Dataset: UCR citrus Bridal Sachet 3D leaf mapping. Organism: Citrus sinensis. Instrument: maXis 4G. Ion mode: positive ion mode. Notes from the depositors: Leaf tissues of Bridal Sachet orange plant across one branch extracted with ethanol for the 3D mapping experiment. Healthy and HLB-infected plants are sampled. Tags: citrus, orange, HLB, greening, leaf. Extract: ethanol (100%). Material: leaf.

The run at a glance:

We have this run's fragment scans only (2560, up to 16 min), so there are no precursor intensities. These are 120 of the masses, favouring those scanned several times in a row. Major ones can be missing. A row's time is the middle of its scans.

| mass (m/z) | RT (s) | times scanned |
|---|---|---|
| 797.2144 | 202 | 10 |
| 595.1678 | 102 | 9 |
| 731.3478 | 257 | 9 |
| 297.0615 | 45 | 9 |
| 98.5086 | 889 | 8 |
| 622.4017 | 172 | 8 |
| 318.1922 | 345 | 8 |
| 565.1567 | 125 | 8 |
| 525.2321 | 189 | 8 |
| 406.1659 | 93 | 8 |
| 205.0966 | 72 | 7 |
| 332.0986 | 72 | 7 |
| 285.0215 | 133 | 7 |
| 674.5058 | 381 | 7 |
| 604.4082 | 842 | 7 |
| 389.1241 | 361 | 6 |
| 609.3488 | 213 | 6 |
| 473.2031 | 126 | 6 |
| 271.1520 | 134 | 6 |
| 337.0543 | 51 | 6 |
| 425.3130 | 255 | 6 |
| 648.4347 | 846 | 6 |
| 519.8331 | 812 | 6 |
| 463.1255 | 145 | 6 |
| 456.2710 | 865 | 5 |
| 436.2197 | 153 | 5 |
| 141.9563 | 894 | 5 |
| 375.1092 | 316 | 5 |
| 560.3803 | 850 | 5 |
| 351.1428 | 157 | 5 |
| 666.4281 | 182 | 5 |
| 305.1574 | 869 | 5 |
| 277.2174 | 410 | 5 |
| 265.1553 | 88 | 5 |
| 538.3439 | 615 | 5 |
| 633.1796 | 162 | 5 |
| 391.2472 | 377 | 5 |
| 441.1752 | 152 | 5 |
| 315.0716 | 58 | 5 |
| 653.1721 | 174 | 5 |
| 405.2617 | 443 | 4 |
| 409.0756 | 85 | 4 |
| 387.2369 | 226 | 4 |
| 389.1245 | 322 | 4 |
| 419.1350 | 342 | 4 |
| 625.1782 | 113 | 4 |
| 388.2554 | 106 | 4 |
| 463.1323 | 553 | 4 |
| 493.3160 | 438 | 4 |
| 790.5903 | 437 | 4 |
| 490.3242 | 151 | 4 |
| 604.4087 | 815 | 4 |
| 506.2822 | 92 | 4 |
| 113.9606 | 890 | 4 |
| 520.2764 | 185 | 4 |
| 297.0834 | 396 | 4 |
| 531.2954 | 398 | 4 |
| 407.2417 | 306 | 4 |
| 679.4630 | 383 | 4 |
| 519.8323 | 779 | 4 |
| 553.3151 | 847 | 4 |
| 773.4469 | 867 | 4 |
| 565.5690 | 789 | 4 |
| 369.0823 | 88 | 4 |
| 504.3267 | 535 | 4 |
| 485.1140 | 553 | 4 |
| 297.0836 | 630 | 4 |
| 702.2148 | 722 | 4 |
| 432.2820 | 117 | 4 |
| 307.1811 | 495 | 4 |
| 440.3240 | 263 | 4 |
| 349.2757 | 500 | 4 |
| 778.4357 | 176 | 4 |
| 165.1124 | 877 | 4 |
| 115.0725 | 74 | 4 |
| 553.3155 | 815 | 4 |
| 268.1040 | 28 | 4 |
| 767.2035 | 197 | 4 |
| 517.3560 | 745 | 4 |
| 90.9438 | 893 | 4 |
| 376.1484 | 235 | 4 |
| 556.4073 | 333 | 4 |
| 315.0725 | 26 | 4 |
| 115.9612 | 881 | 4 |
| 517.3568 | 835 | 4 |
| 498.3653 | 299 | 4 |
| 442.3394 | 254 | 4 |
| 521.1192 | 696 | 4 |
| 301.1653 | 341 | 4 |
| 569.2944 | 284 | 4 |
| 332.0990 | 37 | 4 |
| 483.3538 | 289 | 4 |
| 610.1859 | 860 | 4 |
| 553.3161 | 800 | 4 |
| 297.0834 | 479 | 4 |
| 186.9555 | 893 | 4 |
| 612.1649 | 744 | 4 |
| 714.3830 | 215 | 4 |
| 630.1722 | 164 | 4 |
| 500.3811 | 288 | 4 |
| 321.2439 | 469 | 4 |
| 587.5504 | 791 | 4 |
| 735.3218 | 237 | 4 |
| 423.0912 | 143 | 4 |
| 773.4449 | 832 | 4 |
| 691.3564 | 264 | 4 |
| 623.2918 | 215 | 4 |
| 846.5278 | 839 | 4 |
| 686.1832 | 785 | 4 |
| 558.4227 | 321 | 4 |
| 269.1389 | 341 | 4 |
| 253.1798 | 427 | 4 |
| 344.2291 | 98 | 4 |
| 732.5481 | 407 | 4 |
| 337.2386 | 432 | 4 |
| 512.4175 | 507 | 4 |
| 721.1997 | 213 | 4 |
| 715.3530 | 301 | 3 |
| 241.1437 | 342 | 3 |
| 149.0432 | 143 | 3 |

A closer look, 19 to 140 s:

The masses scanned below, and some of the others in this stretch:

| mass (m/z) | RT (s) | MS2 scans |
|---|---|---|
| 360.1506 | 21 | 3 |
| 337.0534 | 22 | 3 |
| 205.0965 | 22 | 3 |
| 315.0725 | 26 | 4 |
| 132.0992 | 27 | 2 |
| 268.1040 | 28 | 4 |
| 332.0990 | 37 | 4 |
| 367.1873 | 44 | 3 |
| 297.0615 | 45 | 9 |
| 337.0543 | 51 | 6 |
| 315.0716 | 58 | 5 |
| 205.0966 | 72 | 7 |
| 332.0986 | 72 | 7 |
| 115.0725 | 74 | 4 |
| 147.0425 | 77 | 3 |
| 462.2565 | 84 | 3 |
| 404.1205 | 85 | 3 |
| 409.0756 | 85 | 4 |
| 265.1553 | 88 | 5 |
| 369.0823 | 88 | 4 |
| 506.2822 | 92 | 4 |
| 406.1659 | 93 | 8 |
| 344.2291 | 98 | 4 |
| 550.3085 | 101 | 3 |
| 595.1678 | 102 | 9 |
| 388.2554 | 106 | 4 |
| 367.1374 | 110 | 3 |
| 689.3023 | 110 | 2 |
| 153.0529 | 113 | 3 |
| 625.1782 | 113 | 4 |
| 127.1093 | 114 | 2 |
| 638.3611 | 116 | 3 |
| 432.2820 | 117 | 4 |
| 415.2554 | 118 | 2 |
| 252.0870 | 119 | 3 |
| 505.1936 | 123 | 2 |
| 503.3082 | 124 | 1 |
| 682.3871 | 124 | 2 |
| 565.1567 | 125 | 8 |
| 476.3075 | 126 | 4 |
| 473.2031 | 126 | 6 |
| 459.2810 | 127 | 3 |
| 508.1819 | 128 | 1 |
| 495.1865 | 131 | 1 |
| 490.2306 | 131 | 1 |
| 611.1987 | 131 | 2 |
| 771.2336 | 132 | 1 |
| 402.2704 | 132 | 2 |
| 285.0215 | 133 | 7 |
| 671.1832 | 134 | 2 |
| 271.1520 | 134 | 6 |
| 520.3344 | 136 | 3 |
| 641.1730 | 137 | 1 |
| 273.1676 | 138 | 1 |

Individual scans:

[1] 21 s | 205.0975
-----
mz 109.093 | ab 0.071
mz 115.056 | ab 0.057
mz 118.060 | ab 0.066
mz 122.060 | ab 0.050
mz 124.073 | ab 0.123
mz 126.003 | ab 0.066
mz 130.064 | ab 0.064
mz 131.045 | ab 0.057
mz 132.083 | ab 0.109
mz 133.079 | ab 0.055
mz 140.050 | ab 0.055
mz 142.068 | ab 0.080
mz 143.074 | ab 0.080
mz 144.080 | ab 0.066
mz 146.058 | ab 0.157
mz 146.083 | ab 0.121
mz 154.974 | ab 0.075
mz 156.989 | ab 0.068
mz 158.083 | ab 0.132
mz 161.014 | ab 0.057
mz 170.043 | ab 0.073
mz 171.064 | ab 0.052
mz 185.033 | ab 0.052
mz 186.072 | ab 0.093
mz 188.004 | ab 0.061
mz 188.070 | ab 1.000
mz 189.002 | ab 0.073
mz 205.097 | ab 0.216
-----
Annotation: Ion C11H13N2O2+, likely [M+H]+ of C11H12N2O2; structure open. Estimated probability 0.90.
Assigned peaks: 122.060 C7H8NO+ (C4H5NO lost); 130.064 C9H8N+ (C2H5NO2 lost); 140.050 C10H6N+; 144.080 C10H10N+ (CH3NO2 lost); 188.070 C11H10NO2+ (NH3 lost); 205.097 C11H13N2O2+ precursor
Ranked candidates for C11H12N2O2 [M+H]+: Tryptophan, NC(Cc1c[nH]c2ccccc12)C(=O)O, p=22%; 2-(1H-indol-3-ylmethylamino)acetic acid, O=C(O)CNCc1c[nH]c2ccccc12, p=10%; not listed, p=68%

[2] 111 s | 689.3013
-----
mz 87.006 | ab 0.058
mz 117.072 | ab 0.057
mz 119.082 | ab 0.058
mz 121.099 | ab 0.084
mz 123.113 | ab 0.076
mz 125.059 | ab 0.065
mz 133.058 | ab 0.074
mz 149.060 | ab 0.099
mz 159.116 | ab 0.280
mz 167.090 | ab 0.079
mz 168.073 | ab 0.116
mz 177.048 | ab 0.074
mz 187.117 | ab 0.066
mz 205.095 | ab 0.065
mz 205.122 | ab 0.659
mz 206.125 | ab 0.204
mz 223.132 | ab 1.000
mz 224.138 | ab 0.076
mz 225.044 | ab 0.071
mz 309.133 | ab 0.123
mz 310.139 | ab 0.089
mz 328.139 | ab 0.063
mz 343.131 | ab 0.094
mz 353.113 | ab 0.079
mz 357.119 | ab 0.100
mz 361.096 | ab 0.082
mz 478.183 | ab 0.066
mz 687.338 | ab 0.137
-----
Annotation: Ion formula C32H49O16+; adduct and structure open. This ion alone may not settle the call. Estimated probability 0.91.
Assigned peaks: 125.059 C7H9O2+; 149.060 C9H9O2+; 159.116 C12H15+; 167.090 C6H15O5+; 205.122 C13H17O2+; 223.132 C13H19O3+; 309.133 C16H21O6+; 343.131 C23H19O3+; 353.113 C24H17O3+; 357.119 C16H21O9+; 361.096 C11H21O13+

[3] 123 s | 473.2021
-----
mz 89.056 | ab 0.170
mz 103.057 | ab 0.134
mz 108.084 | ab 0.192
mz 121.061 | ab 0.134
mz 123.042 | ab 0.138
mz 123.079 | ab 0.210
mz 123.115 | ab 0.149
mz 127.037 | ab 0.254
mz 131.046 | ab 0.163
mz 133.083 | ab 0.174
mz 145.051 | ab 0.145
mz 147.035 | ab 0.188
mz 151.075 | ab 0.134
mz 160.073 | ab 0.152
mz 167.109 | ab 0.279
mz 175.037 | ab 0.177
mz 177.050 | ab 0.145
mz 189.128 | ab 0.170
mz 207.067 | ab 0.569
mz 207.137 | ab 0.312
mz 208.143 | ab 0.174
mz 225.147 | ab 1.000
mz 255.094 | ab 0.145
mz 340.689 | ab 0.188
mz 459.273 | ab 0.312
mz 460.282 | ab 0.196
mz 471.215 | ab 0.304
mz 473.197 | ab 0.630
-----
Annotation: Tentative composition C22H33O11+. A better scan would help confirm this.

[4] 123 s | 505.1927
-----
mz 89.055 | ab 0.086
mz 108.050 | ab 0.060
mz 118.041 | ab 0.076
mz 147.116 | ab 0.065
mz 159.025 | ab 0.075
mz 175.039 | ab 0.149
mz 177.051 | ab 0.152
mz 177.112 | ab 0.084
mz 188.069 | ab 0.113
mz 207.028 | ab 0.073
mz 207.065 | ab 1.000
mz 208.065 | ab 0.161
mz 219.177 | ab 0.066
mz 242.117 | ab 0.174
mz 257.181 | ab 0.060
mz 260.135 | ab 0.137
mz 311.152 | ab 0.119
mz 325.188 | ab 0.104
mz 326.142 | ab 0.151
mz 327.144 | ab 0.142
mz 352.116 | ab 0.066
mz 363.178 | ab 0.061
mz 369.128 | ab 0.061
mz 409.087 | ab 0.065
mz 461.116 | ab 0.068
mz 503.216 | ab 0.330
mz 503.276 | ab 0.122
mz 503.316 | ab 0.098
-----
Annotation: Tentative composition C22H33O13+. A better scan would help confirm this.

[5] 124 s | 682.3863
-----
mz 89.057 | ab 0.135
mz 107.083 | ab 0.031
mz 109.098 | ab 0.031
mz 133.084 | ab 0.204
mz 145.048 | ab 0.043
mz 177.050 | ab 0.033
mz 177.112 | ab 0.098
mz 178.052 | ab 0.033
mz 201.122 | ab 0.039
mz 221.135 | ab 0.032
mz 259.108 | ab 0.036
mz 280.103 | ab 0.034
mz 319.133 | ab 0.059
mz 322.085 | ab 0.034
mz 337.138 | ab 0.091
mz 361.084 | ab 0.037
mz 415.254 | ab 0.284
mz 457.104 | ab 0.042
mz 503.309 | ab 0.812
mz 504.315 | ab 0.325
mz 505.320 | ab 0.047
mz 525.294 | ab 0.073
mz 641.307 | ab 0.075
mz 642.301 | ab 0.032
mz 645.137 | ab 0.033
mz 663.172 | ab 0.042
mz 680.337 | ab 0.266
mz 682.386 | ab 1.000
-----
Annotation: Ion formula C28H60NO17+; adduct and structure open. Estimated probability 0.93. Class: Organooxygen compounds. A better scan would help confirm this.
Assigned peaks: 133.084 C6H13O3+; 145.048 C6H9O4+; 177.112 C8H17O4+; 280.103 C10H18NO8+; 319.133 C21H19O3+; 415.254 C18H39O10+; 682.386 C28H60NO17+ precursor

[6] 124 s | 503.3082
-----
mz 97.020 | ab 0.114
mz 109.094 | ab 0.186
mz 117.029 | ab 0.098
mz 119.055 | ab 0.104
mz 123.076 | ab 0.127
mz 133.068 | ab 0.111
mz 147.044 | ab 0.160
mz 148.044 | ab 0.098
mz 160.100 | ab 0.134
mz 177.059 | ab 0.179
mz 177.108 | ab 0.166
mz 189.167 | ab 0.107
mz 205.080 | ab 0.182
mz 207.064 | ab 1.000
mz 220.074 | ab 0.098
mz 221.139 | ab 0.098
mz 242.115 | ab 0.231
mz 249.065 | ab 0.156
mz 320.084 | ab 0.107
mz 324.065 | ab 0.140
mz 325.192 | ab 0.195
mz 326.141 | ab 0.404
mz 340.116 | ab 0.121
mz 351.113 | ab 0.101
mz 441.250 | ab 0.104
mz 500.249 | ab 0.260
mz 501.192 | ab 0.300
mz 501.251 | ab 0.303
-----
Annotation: Tentative composition C22H47O12+. A better scan would help confirm this. Some main peaks are unassigned, so the spectrum may be mixed.

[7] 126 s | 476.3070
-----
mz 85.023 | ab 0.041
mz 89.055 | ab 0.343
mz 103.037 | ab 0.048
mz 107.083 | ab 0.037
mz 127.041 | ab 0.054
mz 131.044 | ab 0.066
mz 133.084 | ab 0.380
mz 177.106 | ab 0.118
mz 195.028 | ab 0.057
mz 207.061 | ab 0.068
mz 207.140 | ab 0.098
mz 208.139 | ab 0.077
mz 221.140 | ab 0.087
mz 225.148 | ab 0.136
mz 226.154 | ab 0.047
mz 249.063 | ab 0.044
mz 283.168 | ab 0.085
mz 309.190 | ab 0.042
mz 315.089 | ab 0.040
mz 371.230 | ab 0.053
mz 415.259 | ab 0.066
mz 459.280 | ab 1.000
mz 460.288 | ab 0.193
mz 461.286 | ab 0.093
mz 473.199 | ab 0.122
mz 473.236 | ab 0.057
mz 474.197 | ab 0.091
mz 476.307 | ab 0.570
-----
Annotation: Tentatively decaethylene glycol, OCCOCCOCCOCCOCCOCCOCCOCCOCCOCCO or a related isomer (C20H42O11, [M+NH4]+). A better scan would help confirm this. Estimated probability 0.66.
Assigned peaks: 103.037 C4H7O3+; 133.084 C6H13O3+; 195.028 C9H7O5+; 225.148 C13H21O3+; 459.280 C20H43O11+ (NH3 lost); 476.307 C20H46NO11+ precursor
Ranked candidates for C20H42O11 [M+NH4]+: decaethylene glycol, OCCOCCOCCOCCOCCOCCOCCOCCOCCOCCO, p=27%; not listed, p=73%

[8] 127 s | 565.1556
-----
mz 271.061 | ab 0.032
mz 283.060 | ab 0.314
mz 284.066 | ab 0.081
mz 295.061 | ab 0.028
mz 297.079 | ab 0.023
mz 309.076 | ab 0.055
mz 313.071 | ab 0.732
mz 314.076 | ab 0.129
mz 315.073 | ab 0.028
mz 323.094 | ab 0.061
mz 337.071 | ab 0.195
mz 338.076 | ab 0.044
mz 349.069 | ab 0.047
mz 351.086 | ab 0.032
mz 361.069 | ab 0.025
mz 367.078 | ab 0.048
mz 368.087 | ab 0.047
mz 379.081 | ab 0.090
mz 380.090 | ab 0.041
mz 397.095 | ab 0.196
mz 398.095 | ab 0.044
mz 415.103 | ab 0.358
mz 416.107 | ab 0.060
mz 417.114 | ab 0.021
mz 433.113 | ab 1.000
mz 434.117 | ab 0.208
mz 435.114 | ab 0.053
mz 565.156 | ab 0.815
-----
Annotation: Ion C26H29O14+, likely [M+H]+ of C26H28O14; structure open. Estimated probability 1.00. Class: Flavonoids.
Assigned peaks: 283.060 C16H11O5+; 309.076 C18H13O5+; 313.071 C17H13O6+; 323.094 C12H19O10+; 337.071 C19H13O6+; 367.078 C20H15O7+; 397.095 C14H21O13+; 433.113 C21H21O10+; 435.114 C17H23O13+; 565.156 C26H29O14+ precursor
Ranked candidates for C26H28O14 [M+H]+: Isovitexin 2''-O-arabinoside, O=c1cc(-c2ccc(O)cc2)oc2cc(O)c(C3OC(CO)C(O)C(O)C3OC3OCC(O)C(O)C3O)c(O)c12, p=10%; O=c1cc(-c2ccc(O)cc2)oc2c(C3OC(CO)C(O)C(O)C3OC3OCC(O)C(O)C3O)c(O)cc(O)c12, p=6%; O=c1cc(-c2ccc(O)cc2)oc2c(C3OC(CO)C(O)C(O)C3OC3OC(CO)C(O)C3O)c(O)cc(O)c12, p=4%; not listed, p=80%

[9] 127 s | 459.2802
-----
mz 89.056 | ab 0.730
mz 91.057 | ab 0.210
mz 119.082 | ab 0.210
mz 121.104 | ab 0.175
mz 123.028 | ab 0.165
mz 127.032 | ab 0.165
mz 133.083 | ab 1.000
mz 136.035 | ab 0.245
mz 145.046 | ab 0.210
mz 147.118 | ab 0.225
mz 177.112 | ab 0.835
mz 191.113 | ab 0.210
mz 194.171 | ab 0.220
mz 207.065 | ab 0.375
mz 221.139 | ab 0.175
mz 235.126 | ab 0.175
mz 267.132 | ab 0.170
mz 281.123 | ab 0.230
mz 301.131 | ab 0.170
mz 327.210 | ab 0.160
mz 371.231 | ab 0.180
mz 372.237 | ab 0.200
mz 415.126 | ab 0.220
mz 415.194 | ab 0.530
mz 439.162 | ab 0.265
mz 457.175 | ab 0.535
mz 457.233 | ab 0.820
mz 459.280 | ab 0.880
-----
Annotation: Elutes with scan 7, and the two masses fit one molecule, C20H42O11, as [M+NH4]+ there and [M+H]+ here. So this ion is probably C20H43O11+.

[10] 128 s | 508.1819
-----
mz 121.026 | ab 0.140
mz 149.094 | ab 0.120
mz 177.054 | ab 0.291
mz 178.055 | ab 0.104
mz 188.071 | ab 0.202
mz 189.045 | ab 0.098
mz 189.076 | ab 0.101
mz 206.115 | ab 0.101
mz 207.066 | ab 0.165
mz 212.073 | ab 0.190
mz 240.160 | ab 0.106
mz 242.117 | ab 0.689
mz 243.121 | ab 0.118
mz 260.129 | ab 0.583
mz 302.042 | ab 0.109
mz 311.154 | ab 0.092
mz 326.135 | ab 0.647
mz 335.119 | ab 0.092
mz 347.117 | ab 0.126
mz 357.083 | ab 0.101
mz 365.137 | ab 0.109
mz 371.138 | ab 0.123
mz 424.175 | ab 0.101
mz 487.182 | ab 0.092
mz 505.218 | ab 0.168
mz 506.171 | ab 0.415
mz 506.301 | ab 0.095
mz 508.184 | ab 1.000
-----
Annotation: Ion C24H30NO11+, likely [M+H]+ of C24H29NO11; structure open. A better scan would help confirm this. Estimated probability 0.86.
Assigned peaks: 149.094 C10H13O+; 177.054 C10H9O3+; 188.071 C11H10NO2+; 206.115 C12H16NO2+; 207.066 C11H11O4+; 240.160 C13H22NO3+; 242.117 C15H16NO2+; 260.129 C15H18NO3+; 326.135 C19H20NO4+; 365.137 C22H21O5+; 508.184 C24H30NO11+ precursor

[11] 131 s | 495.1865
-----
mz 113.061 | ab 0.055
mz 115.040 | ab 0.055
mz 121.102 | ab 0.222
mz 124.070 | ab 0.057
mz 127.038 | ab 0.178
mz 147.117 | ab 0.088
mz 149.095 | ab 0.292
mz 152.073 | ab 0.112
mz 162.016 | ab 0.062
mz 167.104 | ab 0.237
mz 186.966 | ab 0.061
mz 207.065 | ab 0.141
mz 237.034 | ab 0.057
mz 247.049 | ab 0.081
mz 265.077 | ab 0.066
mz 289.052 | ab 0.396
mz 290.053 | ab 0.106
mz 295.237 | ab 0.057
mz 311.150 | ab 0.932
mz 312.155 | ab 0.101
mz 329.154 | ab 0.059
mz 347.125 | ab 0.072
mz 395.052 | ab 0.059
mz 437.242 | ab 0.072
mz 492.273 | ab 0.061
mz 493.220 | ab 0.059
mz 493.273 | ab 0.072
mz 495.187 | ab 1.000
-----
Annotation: Ion C22H32NaO11+, likely [M+Na]+ of C22H32O11; structure open. This ion alone may not settle the call. Estimated probability 0.86.
Assigned peaks: 113.061 C6H9O2+; 127.038 C6H7O3+; 147.117 C11H15+; 149.095 C10H13O+; 167.104 C8H16NaO2+; 207.065 C11H11O4+; 311.150 C16H23O6+; 329.154 C14H26NaO7+; 495.187 C22H32NaO11+ precursor

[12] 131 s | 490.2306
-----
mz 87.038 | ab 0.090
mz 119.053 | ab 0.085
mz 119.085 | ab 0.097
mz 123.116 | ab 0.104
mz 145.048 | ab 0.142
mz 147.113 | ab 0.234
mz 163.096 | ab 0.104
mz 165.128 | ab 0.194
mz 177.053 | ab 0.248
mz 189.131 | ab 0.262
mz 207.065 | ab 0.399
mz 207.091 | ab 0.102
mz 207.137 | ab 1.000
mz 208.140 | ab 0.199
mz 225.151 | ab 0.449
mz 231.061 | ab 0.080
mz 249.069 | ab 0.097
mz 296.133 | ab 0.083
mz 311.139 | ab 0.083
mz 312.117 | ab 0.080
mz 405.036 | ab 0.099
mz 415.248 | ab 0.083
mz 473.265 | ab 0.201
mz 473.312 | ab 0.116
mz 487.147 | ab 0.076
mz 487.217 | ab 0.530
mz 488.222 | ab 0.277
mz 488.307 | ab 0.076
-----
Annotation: Appears at about the same time as scan 11, and the two masses fit one molecule, C22H32O11, as [M+Na]+ there and [M+NH4]+ here. The ion is then C22H36NO11+.
Assigned peaks: 119.085 C9H11+; 123.116 C9H15+; 145.048 C6H9O4+; 163.096 C7H15O4+; 165.128 C11H17O+; 177.053 C10H9O3+; 207.065 C11H11O4+; 207.137 C13H19O2+; 296.133 C11H22NO8+

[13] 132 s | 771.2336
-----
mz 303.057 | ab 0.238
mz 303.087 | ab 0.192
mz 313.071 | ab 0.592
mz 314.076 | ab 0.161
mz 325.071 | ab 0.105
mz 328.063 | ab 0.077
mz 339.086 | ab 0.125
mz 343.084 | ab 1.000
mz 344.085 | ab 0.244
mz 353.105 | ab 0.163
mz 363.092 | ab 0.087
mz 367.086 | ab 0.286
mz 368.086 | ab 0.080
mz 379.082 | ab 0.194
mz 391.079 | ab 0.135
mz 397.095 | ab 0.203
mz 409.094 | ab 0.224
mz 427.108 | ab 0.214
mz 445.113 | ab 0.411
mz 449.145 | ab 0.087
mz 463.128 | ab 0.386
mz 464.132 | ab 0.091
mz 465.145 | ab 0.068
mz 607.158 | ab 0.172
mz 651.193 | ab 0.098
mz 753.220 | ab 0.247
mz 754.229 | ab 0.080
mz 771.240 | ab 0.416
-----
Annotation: Tentatively 7-O-[alpha-rhamnosyl-(1->2)-glucosyl]isoscoparin, COc1cc(-c2cc(=O)c3c(O)c(C4OC(CO)C(O)C(O)C4O)c(OC4OC(CO)C(O)C(O)C4OC4OC(C)C(O)C(O)C4O)cc3o2)ccc1O or a related isomer (C34H42O20, [M+H]+). Estimated probability 0.51. Class: Flavonoids.
Assigned peaks: 303.057 C8H15O12+; 303.087 C16H15O6+; 313.071 C17H13O6+; 325.071 C18H13O6+; 339.086 C19H15O6+; 343.084 C11H19O12+; 353.105 C13H21O11+; 363.092 C14H19O11+; 367.086 C13H19O12+; 391.079 C22H15O7+; 397.095 C14H21O13+; 427.108 C15H23O14+; 445.113 C22H21O10+; 463.128 C15H27O16+; 465.145 C15H29O16+; 607.158 C28H31O15+; 651.193 C30H35O16+; 753.220 C34H41O19+ (H2O lost); 771.240 C34H43O20+ precursor

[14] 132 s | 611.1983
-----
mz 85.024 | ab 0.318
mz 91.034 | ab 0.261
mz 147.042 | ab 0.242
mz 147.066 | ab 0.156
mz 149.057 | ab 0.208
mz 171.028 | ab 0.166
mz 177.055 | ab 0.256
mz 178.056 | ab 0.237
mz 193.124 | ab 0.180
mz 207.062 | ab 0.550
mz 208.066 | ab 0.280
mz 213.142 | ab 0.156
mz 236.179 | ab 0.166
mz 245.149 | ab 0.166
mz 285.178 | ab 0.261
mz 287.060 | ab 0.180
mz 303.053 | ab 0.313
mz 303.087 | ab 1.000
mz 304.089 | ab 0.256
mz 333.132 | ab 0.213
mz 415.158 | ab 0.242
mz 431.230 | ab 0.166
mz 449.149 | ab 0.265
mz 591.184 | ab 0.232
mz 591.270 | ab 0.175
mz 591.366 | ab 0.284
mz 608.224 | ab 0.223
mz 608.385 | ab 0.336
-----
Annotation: Ion formula C28H35O15+; adduct and structure open. A better scan would help confirm this. Some main peaks are unassigned, so the spectrum may be mixed.

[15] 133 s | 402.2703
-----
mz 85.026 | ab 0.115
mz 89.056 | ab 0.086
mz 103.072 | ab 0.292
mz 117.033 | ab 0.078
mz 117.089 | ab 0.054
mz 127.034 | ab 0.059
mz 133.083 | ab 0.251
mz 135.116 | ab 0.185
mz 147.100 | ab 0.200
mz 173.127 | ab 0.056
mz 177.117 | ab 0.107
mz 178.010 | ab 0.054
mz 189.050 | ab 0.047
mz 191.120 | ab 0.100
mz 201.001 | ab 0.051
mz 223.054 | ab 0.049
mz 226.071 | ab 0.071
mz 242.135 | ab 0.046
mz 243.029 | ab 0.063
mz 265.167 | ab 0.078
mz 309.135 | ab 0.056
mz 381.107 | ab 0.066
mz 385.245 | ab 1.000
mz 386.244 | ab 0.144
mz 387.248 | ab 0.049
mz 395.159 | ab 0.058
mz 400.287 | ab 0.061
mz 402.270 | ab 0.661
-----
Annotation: Ion C17H40NO9+, likely [M+NH4]+ of C17H36O9; structure open. A better scan would help confirm this. Estimated probability 0.92.
Assigned peaks: 117.033 C8H5O+; 135.116 C10H15+; 147.100 C7H15O3+; 385.245 C17H37O9+ (NH3 lost); 402.270 C17H40NO9+ precursor
Ranked candidates for C17H36O9 [M+NH4]+: COCCOCCOCCOCCOCCOCCOCCOCCO, p=47%; not listed, p=53%

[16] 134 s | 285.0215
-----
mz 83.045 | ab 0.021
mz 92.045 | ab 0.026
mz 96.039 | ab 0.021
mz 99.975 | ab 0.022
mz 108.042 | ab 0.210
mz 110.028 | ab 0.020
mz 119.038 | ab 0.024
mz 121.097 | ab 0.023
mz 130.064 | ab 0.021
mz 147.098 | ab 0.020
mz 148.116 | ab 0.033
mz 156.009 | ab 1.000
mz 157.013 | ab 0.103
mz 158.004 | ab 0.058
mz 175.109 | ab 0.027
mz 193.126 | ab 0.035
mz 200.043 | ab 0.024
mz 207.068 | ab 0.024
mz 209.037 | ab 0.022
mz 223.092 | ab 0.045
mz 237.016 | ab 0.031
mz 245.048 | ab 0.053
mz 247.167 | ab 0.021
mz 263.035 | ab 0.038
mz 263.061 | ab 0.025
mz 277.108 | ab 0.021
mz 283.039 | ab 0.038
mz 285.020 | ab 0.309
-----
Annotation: [M+H]+ of C10H9ClN4O2S; best candidate, uncertain: Sulfachloropyridazine, Nc1ccc(S(=O)(=O)Nc2ccc(Cl)nn2)cc1. Estimated probability 0.62.
Ranked candidates for C10H9ClN4O2S [M+H]+: Sulfachloropyridazine, Nc1ccc(S(=O)(=O)Nc2ccc(Cl)nn2)cc1, p=62%; not listed, p=38%

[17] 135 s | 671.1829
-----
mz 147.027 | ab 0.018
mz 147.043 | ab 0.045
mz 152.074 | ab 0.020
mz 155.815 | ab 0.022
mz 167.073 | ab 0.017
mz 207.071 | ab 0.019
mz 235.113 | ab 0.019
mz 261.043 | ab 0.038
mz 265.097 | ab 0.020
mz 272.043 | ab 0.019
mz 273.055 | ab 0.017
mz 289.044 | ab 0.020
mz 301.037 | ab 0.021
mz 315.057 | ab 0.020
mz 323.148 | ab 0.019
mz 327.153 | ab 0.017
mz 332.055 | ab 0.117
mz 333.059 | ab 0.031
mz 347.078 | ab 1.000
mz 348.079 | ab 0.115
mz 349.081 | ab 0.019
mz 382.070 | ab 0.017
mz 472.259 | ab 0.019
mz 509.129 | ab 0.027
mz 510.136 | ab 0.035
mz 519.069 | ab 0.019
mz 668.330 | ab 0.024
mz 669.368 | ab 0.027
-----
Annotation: Ion C29H35O18+, likely [M+H]+ of C29H34O18; structure open. Estimated probability 0.93. Class: Flavonoids.
Assigned peaks: 147.043 C9H7O2+
Ranked candidates for C29H34O18 [M+H]+: COc1cc(-c2oc3cc(O)c(OC)c(O)c3c(=O)c2OC2OC(COC3OC(CO)C(O)C(O)C3O)C(O)C(O)C2O)ccc1O, p=8%; Limocitrin 3-O-sophoroside, COc1cc(-c2oc3c(OC)c(O)cc(O)c3c(=O)c2OC2OC(CO)C(O)C(O)C2OC2OC(CO)C(O)C(O)C2O)ccc1O, p=3%; COc1cc(-c2oc3c(OC)c(O)cc(O)c3c(=O)c2OC2OC(COC3OC(CO)C(O)C(O)C3O)C(O)C(O)C2O)ccc1O (in silico), p=3%; not listed, p=86%

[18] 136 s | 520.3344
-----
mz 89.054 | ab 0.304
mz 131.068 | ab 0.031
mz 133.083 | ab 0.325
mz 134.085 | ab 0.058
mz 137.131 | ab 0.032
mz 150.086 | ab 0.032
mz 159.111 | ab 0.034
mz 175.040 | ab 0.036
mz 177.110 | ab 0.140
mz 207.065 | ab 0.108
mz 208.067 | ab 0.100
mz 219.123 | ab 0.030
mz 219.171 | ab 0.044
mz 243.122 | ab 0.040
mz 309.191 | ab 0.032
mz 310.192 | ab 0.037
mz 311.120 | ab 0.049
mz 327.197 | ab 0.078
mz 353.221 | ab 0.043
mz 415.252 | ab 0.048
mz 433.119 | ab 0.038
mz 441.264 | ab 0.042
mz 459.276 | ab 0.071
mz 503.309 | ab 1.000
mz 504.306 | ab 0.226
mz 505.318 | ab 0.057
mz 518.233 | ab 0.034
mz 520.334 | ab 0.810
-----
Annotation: Likely undecaethylene glycol, OCCOCCOCCOCCOCCOCCOCCOCCOCCOCCOCCO (C22H46O12, [M+NH4]+). A better scan would help confirm this. Estimated probability 0.78.
Assigned peaks: 177.110 C8H17O4+ (piece *CCOCCOCCOCCO); 207.065 C11H11O4+; 243.122 C12H19O5+; 327.197 C14H31O8+ (piece *OCCOCCOCCOCCOCCOCCOCCO); 415.252 C18H39O10+ (piece *OCCOCCOCCOCCOCCOCCOCCOCCOCCO); 441.264 C20H41O10+ (piece *CCOCCOCCOCCOCCOCCOCCOCCOCCOCCO); 459.276 C20H43O11+ (piece *OCCOCCOCCOCCOCCOCCOCCOCCOCCOCCO); 503.309 C22H47O12+ (NH3 lost); 520.334 C22H50NO12+ precursor
Ranked candidates for C22H46O12 [M+NH4]+: undecaethylene glycol, OCCOCCOCCOCCOCCOCCOCCOCCOCCOCCOCCO, p=78%; not listed, p=22%

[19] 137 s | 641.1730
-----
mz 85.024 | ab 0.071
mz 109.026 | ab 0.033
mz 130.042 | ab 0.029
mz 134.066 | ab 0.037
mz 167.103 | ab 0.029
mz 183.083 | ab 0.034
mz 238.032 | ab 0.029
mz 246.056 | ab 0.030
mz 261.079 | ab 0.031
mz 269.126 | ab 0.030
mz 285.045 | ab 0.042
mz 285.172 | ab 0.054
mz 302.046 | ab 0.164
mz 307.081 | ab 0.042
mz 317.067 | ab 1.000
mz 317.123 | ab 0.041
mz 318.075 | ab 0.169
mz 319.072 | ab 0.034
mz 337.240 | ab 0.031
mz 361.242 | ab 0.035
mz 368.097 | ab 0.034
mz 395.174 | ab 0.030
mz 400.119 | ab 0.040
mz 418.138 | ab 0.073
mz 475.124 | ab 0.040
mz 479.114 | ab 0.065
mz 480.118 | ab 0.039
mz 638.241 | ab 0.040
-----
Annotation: Ion C28H33O17+, likely [M+H]+ of C28H32O17; structure open. Estimated probability 0.95.
Assigned peaks: 285.045 C8H13O11+; 307.081 C15H15O7+; 317.067 C16H13O7+; 317.123 C14H21O8+; 479.114 C22H23O12+
Ranked candidates for C28H32O17 [M+H]+: Isorhamnetin 3-gentiobioside, COc1cc(-c2oc3cc(O)cc(O)c3c(=O)c2OC2OC(COC3OC(CO)C(O)C(O)C3O)C(O)C(O)C2O)ccc1O, p=21%; Isorhamnetin 3-sophoroside, COc1cc(-c2oc3cc(O)cc(O)c3c(=O)c2OC2OC(CO)C(O)C(O)C2OC2OC(CO)C(O)C(O)C2O)ccc1O, p=5%; not listed, p=74%

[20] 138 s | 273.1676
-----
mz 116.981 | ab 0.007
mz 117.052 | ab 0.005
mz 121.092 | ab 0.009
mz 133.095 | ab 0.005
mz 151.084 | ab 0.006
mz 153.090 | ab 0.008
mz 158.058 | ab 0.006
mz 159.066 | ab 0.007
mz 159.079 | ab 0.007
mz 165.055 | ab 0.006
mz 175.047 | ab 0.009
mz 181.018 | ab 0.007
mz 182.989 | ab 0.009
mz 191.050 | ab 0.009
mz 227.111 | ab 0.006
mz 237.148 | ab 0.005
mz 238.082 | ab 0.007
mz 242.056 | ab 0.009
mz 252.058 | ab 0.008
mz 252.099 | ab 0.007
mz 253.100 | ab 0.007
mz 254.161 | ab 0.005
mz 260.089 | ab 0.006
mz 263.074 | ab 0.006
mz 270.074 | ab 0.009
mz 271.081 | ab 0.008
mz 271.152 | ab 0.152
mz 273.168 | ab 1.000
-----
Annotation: Ion formula C12H26NaO5+; adduct and structure open. This ion alone may not settle the call.

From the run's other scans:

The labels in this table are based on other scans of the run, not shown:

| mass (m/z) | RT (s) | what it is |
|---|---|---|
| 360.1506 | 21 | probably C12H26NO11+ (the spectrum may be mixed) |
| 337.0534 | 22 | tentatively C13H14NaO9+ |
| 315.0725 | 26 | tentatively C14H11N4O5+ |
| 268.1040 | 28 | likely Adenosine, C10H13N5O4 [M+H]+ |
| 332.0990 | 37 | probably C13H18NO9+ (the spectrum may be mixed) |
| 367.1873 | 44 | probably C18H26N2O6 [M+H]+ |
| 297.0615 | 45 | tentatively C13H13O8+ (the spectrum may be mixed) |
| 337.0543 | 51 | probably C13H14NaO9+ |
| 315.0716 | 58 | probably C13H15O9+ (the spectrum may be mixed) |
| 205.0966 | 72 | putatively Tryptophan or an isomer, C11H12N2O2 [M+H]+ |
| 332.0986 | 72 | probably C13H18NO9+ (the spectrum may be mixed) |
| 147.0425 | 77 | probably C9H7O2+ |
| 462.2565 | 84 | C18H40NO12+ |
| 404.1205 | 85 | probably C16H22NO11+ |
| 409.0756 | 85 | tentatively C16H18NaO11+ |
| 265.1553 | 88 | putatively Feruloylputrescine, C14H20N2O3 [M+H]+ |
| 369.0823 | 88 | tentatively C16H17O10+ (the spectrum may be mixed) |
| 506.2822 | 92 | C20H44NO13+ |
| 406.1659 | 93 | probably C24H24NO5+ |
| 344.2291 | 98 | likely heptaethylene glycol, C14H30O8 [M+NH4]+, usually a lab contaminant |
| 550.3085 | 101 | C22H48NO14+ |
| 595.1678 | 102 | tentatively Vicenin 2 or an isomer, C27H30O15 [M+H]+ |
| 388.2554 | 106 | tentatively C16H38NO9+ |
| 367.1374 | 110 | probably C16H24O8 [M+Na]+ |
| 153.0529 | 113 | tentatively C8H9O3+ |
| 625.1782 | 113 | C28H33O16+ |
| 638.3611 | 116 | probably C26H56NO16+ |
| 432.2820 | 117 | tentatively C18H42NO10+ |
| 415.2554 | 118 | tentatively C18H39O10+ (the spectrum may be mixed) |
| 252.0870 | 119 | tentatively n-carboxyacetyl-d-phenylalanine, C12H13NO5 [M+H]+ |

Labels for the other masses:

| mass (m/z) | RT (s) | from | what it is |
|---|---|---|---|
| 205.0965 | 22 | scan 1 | probably C11H12N2O2 [M+H]+ |
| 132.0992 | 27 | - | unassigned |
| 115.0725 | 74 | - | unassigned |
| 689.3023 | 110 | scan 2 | probably C32H49O16+ |
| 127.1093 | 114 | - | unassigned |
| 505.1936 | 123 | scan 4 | tentatively C22H33O13+ |
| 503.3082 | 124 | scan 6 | tentatively C22H47O12+ (the spectrum may be mixed) |
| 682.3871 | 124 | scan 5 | probably C28H60NO17+ |
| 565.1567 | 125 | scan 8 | probably C26H28O14 [M+H]+ |
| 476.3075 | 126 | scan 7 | tentatively decaethylene glycol or an isomer, C20H42O11 [M+NH4]+, usually a lab contaminant |
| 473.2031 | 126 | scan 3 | tentatively C22H33O11+ |
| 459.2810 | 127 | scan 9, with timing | probably [M+H]+ of the molecule that gives 476.3075 (tentatively decaethylene glycol or an isomer), usually a lab contaminant |
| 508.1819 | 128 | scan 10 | probably C24H29NO11 [M+H]+ |
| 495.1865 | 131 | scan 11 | probably C22H32O11 [M+Na]+ |
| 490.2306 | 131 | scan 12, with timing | probably [M+NH4]+ of the molecule that gives 495.1865 (C22H32O11) |
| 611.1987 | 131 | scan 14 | probably C28H35O15+ (the spectrum may be mixed) |
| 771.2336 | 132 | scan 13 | tentatively 7-O-[alpha-rhamnosyl-(1->2)-glucosyl]isoscoparin or an isomer, C34H42O20 [M+H]+ |
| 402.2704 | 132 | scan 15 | probably C17H36O9 [M+NH4]+, in a PEG-type series, so probably a contaminant |
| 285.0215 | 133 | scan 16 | tentatively Sulfachloropyridazine, C10H9ClN4O2S [M+H]+, often an added standard |
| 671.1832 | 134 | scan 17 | probably C29H34O18 [M+H]+ |
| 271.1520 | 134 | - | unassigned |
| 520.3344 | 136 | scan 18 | likely undecaethylene glycol, C22H46O12 [M+NH4]+, usually a lab contaminant |
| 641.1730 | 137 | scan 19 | probably C28H32O17 [M+H]+ |
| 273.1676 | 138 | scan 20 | probably C12H26NaO5+ |

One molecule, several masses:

- At 126 s, 2 masses probably come from one molecule, tentatively decaethylene glycol or an isomer (C20H42O11), usually a lab contaminant: 476.3075 [M+NH4]+ and 459.2810 [M+H]+.
- At 131 s, 2 masses probably come from one molecule, C22H32O11: 495.1865 [M+Na]+ and 490.2306 [M+NH4]+.